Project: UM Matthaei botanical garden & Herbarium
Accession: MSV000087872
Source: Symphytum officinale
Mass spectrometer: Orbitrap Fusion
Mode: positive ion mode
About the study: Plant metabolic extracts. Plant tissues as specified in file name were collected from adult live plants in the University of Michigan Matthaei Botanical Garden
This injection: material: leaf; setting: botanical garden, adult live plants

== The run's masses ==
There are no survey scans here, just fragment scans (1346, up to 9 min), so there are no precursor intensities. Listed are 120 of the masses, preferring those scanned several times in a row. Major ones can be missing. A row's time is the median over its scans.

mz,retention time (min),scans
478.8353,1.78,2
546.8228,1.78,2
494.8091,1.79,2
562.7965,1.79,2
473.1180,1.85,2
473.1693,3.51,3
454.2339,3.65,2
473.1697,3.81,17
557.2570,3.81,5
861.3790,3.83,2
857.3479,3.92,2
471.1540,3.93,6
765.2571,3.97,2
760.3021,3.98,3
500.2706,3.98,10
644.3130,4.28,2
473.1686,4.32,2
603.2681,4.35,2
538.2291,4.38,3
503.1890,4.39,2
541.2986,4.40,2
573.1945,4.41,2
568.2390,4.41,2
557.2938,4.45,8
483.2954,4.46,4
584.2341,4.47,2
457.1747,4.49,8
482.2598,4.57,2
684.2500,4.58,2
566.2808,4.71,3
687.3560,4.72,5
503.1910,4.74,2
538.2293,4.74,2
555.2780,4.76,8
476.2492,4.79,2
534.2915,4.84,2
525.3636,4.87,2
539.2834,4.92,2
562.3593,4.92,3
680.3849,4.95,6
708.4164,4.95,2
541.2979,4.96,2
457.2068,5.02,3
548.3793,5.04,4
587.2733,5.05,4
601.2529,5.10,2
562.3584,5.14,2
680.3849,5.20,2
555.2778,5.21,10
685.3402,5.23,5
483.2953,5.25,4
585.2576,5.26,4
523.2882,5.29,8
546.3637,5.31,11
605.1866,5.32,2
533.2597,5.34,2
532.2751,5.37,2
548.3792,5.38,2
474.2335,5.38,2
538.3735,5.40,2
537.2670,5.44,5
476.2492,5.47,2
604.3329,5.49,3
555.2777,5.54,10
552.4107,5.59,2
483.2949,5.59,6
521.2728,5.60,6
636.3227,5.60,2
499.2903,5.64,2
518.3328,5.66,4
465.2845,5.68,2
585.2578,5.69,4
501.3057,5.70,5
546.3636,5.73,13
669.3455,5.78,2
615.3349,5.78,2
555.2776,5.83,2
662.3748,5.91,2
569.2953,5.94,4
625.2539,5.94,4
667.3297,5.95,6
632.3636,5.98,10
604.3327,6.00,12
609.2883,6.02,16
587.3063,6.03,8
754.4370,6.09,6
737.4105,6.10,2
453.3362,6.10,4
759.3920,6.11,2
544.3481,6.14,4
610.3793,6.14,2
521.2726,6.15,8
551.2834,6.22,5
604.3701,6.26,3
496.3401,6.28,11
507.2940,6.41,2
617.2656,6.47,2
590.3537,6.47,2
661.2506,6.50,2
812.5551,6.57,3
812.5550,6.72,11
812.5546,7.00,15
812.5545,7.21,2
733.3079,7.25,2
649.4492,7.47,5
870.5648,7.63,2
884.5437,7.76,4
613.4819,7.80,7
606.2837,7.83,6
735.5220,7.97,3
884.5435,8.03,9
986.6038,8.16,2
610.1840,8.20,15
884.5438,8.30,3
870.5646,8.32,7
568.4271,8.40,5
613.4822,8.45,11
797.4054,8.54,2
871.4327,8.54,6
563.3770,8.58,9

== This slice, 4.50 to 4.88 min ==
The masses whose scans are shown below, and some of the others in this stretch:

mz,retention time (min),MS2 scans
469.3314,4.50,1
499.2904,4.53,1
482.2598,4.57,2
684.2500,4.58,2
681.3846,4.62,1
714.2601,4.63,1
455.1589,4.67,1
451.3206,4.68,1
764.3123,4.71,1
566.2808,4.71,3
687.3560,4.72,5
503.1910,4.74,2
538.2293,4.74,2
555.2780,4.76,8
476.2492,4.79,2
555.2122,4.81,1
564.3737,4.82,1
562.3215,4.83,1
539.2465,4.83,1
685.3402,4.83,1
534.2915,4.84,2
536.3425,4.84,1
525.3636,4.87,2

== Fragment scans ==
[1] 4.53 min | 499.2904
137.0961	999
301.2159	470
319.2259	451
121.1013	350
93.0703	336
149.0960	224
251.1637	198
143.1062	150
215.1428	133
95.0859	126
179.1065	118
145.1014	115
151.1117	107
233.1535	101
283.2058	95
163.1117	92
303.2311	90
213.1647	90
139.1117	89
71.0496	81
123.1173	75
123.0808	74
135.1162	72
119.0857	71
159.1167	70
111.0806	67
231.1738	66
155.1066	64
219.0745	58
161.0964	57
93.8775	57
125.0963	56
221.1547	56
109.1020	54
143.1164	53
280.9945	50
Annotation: Tentative composition C26H43O9+. Another ion of the same compound would help confirm this.
Peak assignments:
  71.0496: C4H7O+
  93.0703: C7H9+
  95.0859: C7H11+
  109.1020: C8H13+
  111.0806: C7H11O+
  119.0857: C9H11+
  121.1013: C9H13+
  123.0808: C8H11O+
  123.1173: C9H15+
  125.0963: C8H13O+
  135.1162: C10H15+
  137.0961: C9H13O+
  139.1117: C9H15O+
  143.1062: C8H15O2+
  145.1014: C11H13+
  149.0960: C10H13O+
  151.1117: C10H15O+
  155.1066: C9H15O2+
  159.1167: C12H15+
  161.0964: C11H13O+
  163.1117: C11H15O+
  179.1065: C11H15O2+
  213.1647: C16H21+
  215.1428: C15H19O+
  221.1547: C14H21O2+
  231.1738: C16H23O+
  233.1535: C15H21O2+
  251.1637: C15H23O3+
  301.2159: C20H29O2+
  303.2311: C20H31O2+
  319.2259: C20H31O3+

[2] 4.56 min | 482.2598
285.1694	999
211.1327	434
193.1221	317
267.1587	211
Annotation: Likely formula C21H36O11 ([M+NH4]+, ion C21H40NO11+).
Peak assignments:
  193.1221: C12H17O2+
  211.1327: C12H19O3+
  285.1694: C15H25O5+

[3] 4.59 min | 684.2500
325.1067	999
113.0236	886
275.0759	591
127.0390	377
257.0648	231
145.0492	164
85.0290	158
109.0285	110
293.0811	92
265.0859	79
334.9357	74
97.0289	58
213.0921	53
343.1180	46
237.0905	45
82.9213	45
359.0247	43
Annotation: Tentative composition C31H42NO16+.
Peak assignments:
  85.0290: C4H5O2+
  97.0289: C5H5O2+
  109.0285: C6H5O2+
  113.0236: C5H5O3+
  127.0390: C6H7O3+
  145.0492: C6H9O4+
  213.0921: C14H13O2+
  237.0905: C16H13O2+
  257.0648: C11H13O7+
  265.0859: C17H13O3+
  275.0759: C11H15O8+
  293.0811: C18H13O4+
  325.1067: C19H17O5+
  343.1180: C19H19O6+
  359.0247: C13H11O12+

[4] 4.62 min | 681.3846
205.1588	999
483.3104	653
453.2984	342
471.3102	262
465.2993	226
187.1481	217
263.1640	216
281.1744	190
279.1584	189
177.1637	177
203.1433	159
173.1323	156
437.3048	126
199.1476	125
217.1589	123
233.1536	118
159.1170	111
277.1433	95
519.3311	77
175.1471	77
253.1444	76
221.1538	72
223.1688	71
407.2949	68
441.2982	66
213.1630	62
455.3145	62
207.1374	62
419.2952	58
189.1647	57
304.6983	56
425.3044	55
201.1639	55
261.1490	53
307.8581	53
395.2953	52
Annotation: Likely formula C36H56O12 ([M+H]+, ion C36H57O12+).
Peak assignments:
  159.1170: C12H15+
  173.1323: C13H17+
  177.1637: C13H21+
  187.1481: C14H19+
  189.1647: C14H21+
  199.1476: C15H19+
  201.1639: C15H21+
  203.1433: C14H19O+
  205.1588: C14H21O+
  207.1374: C13H19O2+
  213.1630: C16H21+
  217.1589: C15H21O+
  221.1538: C14H21O2+
  223.1688: C14H23O2+
  233.1536: C15H21O2+
  253.1444: C14H21O4+
  261.1490: C16H21O3+
  263.1640: C16H23O3+
  277.1433: C16H21O4+
  279.1584: C16H23O4+
  281.1744: C16H25O4+
  395.2953: C27H39O2+
  407.2949: C28H39O2+
  425.3044: C28H41O3+
  437.3048: C29H41O3+
  441.2982: C28H41O4+
  453.2984: C29H41O4+
  455.3145: C29H43O4+
  471.3102: C29H43O5+
  483.3104: C30H43O5+
  519.3311: C30H47O7+

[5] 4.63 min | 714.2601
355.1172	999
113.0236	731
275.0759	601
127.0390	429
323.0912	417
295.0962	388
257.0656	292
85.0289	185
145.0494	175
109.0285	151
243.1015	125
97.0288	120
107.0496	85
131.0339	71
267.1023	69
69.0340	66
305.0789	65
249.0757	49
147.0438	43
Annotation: Likely formula C32H40O17 ([M+NH4]+, ion C32H44NO17+).
Peak assignments:
  69.0340: C4H5O+
  85.0289: C4H5O2+
  97.0288: C5H5O2+
  107.0496: C7H7O+
  109.0285: C6H5O2+
  113.0236: C5H5O3+
  127.0390: C6H7O3+
  131.0339: C5H7O4+
  145.0494: C6H9O4+
  147.0438: C9H7O2+
  243.1015: C15H15O3+
  249.0757: C13H13O5+
  257.0656: C11H13O7+
  267.1023: C17H15O3+
  275.0759: C11H15O8+
  295.0962: C18H15O4+
  323.0912: C19H15O5+
  355.1172: C20H19O6+

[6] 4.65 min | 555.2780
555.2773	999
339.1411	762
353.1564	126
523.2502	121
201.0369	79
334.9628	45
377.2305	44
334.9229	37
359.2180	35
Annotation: Likely formula C26H44O11 ([M+Na]+, ion C26H44NaO11+).
Peak assignments:
  201.0369: C6H10NaO6+
  339.1411: C15H24NaO7+
  353.1564: C16H26NaO7+
  359.2180: C20H32NaO4+
  377.2305: C20H34NaO5+
  523.2502: C25H40NaO10+ (loss of CH4O)
  555.2773: precursor

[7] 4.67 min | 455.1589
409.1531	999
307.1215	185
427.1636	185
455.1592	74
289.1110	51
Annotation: Precursor loses CO to 427.1636, CH2O2 to 409.1531. Formula candidates: C18H33O9P2+ 0.63; C19H27N4O7S+ 0.37. Top candidate: [M+H]+ of C18H32O9P2. Assuming C18H33O9P2+: fragment formulas: 427.1636 C17H33O8P2+, 409.1531 C17H31O7P2+, 307.1215 C13H25O4P2+, 289.1110 C13H23O3P2+.

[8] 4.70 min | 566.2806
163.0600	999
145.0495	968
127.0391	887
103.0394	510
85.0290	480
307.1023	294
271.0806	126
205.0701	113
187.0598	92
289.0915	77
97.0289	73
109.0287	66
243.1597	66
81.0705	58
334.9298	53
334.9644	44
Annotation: Likely formula C25H40O13 ([M+NH4]+, ion C25H44NO13+).
Peak assignments:
  81.0705: C6H9+
  85.0290: C4H5O2+
  97.0289: C5H5O2+
  103.0394: C4H7O3+
  109.0287: C6H5O2+
  127.0391: C6H7O3+
  145.0495: C6H9O4+
  163.0600: C6H11O5+
  187.0598: C8H11O5+
  205.0701: C8H13O6+
  243.1597: C13H23O4+
  271.0806: C12H15O7+
  289.0915: C12H17O8+
  307.1023: C12H19O9+

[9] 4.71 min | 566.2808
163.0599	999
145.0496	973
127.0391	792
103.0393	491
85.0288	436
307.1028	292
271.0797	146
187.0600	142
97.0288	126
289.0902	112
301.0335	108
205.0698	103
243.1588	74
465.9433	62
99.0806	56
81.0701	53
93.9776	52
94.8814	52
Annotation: Likely formula C25H40O13 ([M+NH4]+, ion C25H44NO13+).
Peak assignments:
  81.0701: C6H9+
  85.0288: C4H5O2+
  97.0288: C5H5O2+
  99.0806: C6H11O+
  103.0393: C4H7O3+
  127.0391: C6H7O3+
  145.0496: C6H9O4+
  163.0599: C6H11O5+
  187.0600: C8H11O5+
  205.0698: C8H13O6+
  243.1588: C13H23O4+
  301.0335: C15H9O7+
  307.1028: C12H19O9+

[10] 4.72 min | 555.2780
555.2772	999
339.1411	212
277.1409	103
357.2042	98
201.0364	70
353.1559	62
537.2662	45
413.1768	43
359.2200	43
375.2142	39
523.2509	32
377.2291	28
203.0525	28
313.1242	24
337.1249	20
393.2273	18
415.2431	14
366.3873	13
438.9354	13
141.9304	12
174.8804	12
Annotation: Likely formula C26H44O11 ([M+Na]+, ion C26H44NaO11+).
Peak assignments:
  201.0364: C6H10NaO6+
  203.0525: C6H12NaO6+
  277.1409: C14H22NaO4+
  337.1249: C15H22NaO7+
  339.1411: C15H24NaO7+
  353.1559: C16H26NaO7+
  357.2042: C20H30NaO4+
  359.2200: C20H32NaO4+
  375.2142: C20H32NaO5+
  377.2291: C20H34NaO5+
  393.2273: C22H33O6+
  413.1768: C18H30NaO9+
  523.2509: C25H40NaO10+ (loss of CH4O)
  537.2662: C26H42NaO10+ (loss of H2O)
  555.2772: precursor

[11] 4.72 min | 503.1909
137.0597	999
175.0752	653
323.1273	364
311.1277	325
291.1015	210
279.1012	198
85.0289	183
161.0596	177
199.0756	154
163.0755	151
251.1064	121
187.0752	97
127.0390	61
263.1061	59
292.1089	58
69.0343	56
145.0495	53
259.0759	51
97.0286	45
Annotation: Composition C26H31O10+; not identified further.
Peak assignments:
  69.0343: C4H5O+
  85.0289: C4H5O2+
  97.0286: C5H5O2+
  127.0390: C6H7O3+
  137.0597: C8H9O2+
  145.0495: C6H9O4+
  161.0596: C10H9O2+
  163.0755: C10H11O2+
  175.0752: C11H11O2+
  187.0752: C12H11O2+
  199.0756: C13H11O2+
  251.1064: C17H15O2+
  259.0759: C18H11O2+
  263.1061: C18H15O2+
  279.1012: C18H15O3+
  291.1015: C19H15O3+
  311.1277: C19H19O4+
  323.1273: C20H19O4+

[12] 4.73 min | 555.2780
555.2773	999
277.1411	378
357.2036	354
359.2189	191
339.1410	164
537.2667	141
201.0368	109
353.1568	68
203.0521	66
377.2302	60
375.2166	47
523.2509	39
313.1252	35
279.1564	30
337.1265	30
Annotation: Likely formula C26H44O11 ([M+Na]+, ion C26H44NaO11+).
Peak assignments:
  201.0368: C6H10NaO6+
  203.0521: C6H12NaO6+
  277.1411: C14H22NaO4+
  279.1564: C14H24NaO4+
  313.1252: C13H22NaO7+
  337.1265: C15H22NaO7+
  339.1410: C15H24NaO7+
  353.1568: C16H26NaO7+
  357.2036: C20H30NaO4+
  359.2189: C20H32NaO4+
  377.2302: C20H34NaO5+
  523.2509: C25H40NaO10+ (loss of CH4O)
  537.2667: C26H42NaO10+ (loss of H2O)
  555.2773: precursor

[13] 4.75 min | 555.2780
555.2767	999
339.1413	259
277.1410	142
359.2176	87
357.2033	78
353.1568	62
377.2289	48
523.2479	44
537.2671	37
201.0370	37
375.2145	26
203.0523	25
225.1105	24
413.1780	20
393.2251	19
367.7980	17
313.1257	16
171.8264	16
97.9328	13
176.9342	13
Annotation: Likely formula C26H44O11 ([M+Na]+, ion C26H44NaO11+).
Peak assignments:
  201.0370: C6H10NaO6+
  203.0523: C6H12NaO6+
  225.1105: C10H18NaO4+
  277.1410: C14H22NaO4+
  313.1257: C13H22NaO7+
  339.1413: C15H24NaO7+
  353.1568: C16H26NaO7+
  357.2033: C20H30NaO4+
  375.2145: C20H32NaO5+
  377.2289: C20H34NaO5+
  393.2251: C20H34NaO6+
  413.1780: C18H30NaO9+
  537.2671: C26H42NaO10+ (loss of H2O)
  555.2767: precursor

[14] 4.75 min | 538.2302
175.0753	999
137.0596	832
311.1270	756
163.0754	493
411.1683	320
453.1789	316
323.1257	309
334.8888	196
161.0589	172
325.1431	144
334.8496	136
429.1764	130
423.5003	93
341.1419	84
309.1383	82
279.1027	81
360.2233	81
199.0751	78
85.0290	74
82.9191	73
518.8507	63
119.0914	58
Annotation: Composition C26H36NO11+; not identified further. Likely class: 2-arylbenzofuran flavonoids.
Peak assignments:
  85.0290: C4H5O2+
  137.0596: C8H9O2+
  163.0754: C10H11O2+
  175.0753: C11H11O2+
  199.0751: C13H11O2+
  279.1027: C18H15O3+
  311.1270: C19H19O4+
  325.1431: C20H21O4+
  411.1683: C23H25NO6+•
  429.1764: C20H29O10+
  453.1789: C25H27NO7+•

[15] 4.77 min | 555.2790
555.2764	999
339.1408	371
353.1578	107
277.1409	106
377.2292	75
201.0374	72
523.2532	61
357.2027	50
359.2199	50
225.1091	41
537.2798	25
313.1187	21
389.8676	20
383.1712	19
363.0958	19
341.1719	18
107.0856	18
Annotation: Likely formula C26H44O11 ([M+Na]+, ion C26H44NaO11+).
Peak assignments:
  107.0856: C8H11+
  201.0374: C6H10NaO6+
  225.1091: C10H18NaO4+
  277.1409: C14H22NaO4+
  339.1408: C15H24NaO7+
  353.1578: C16H26NaO7+
  357.2027: C20H30NaO4+
  359.2199: C20H32NaO4+
  377.2292: C20H34NaO5+
  383.1712: C19H27O8+
  523.2532: C25H40NaO10+ (loss of CH4O)
  555.2764: precursor

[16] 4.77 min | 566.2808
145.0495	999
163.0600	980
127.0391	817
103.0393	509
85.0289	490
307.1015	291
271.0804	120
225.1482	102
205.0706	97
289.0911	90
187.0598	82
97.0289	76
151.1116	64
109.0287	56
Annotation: Likely formula C25H40O13 ([M+NH4]+, ion C25H44NO13+).
Peak assignments:
  85.0289: C4H5O2+
  97.0289: C5H5O2+
  103.0393: C4H7O3+
  109.0287: C6H5O2+
  127.0391: C6H7O3+
  145.0495: C6H9O4+
  151.1116: C10H15O+
  163.0600: C6H11O5+
  187.0598: C8H11O5+
  205.0706: C8H13O6+
  225.1482: C13H21O3+
  271.0804: C12H15O7+
  289.0911: C12H17O8+
  307.1015: C12H19O9+

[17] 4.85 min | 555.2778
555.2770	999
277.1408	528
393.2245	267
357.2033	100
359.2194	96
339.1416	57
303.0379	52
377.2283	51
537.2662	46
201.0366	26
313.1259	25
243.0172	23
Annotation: Likely formula C26H44O11 ([M+Na]+, ion C26H44NaO11+).
Peak assignments:
  201.0366: C6H10NaO6+
  277.1408: C14H22NaO4+
  313.1259: C13H22NaO7+
  339.1416: C15H24NaO7+
  357.2033: C20H30NaO4+
  359.2194: C20H32NaO4+
  377.2283: C20H34NaO5+
  393.2245: C20H34NaO6+
  537.2662: C26H42NaO10+ (loss of H2O)
  555.2770: precursor

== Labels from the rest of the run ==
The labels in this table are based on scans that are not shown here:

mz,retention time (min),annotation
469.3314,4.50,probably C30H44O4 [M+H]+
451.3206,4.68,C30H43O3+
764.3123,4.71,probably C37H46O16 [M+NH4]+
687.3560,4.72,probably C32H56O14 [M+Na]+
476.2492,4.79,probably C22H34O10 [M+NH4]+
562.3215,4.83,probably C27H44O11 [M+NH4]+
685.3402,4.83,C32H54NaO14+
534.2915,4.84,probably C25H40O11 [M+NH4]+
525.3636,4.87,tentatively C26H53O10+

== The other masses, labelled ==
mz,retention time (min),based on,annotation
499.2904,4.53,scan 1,tentatively C26H43O9+
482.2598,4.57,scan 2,probably C21H36O11 [M+NH4]+
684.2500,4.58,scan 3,tentatively C31H42NO16+
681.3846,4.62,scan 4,probably C36H56O12 [M+H]+
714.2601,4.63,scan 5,probably C32H40O17 [M+NH4]+
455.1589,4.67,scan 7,unknown
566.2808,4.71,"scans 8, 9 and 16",probably C25H40O13 [M+NH4]+
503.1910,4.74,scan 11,C26H31O10+
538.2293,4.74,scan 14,C26H36NO11+
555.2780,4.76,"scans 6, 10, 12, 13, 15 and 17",probably C26H44O11 [M+Na]+
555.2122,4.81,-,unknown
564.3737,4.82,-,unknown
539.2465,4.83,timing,probably [M+Na]+ of the molecule that gives 534.2915 (C25H40O11)
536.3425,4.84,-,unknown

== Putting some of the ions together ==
- At 4.84 min, 2 masses probably come from one molecule, C25H40O11: 534.2915 [M+NH4]+ and 539.2465 [M+Na]+.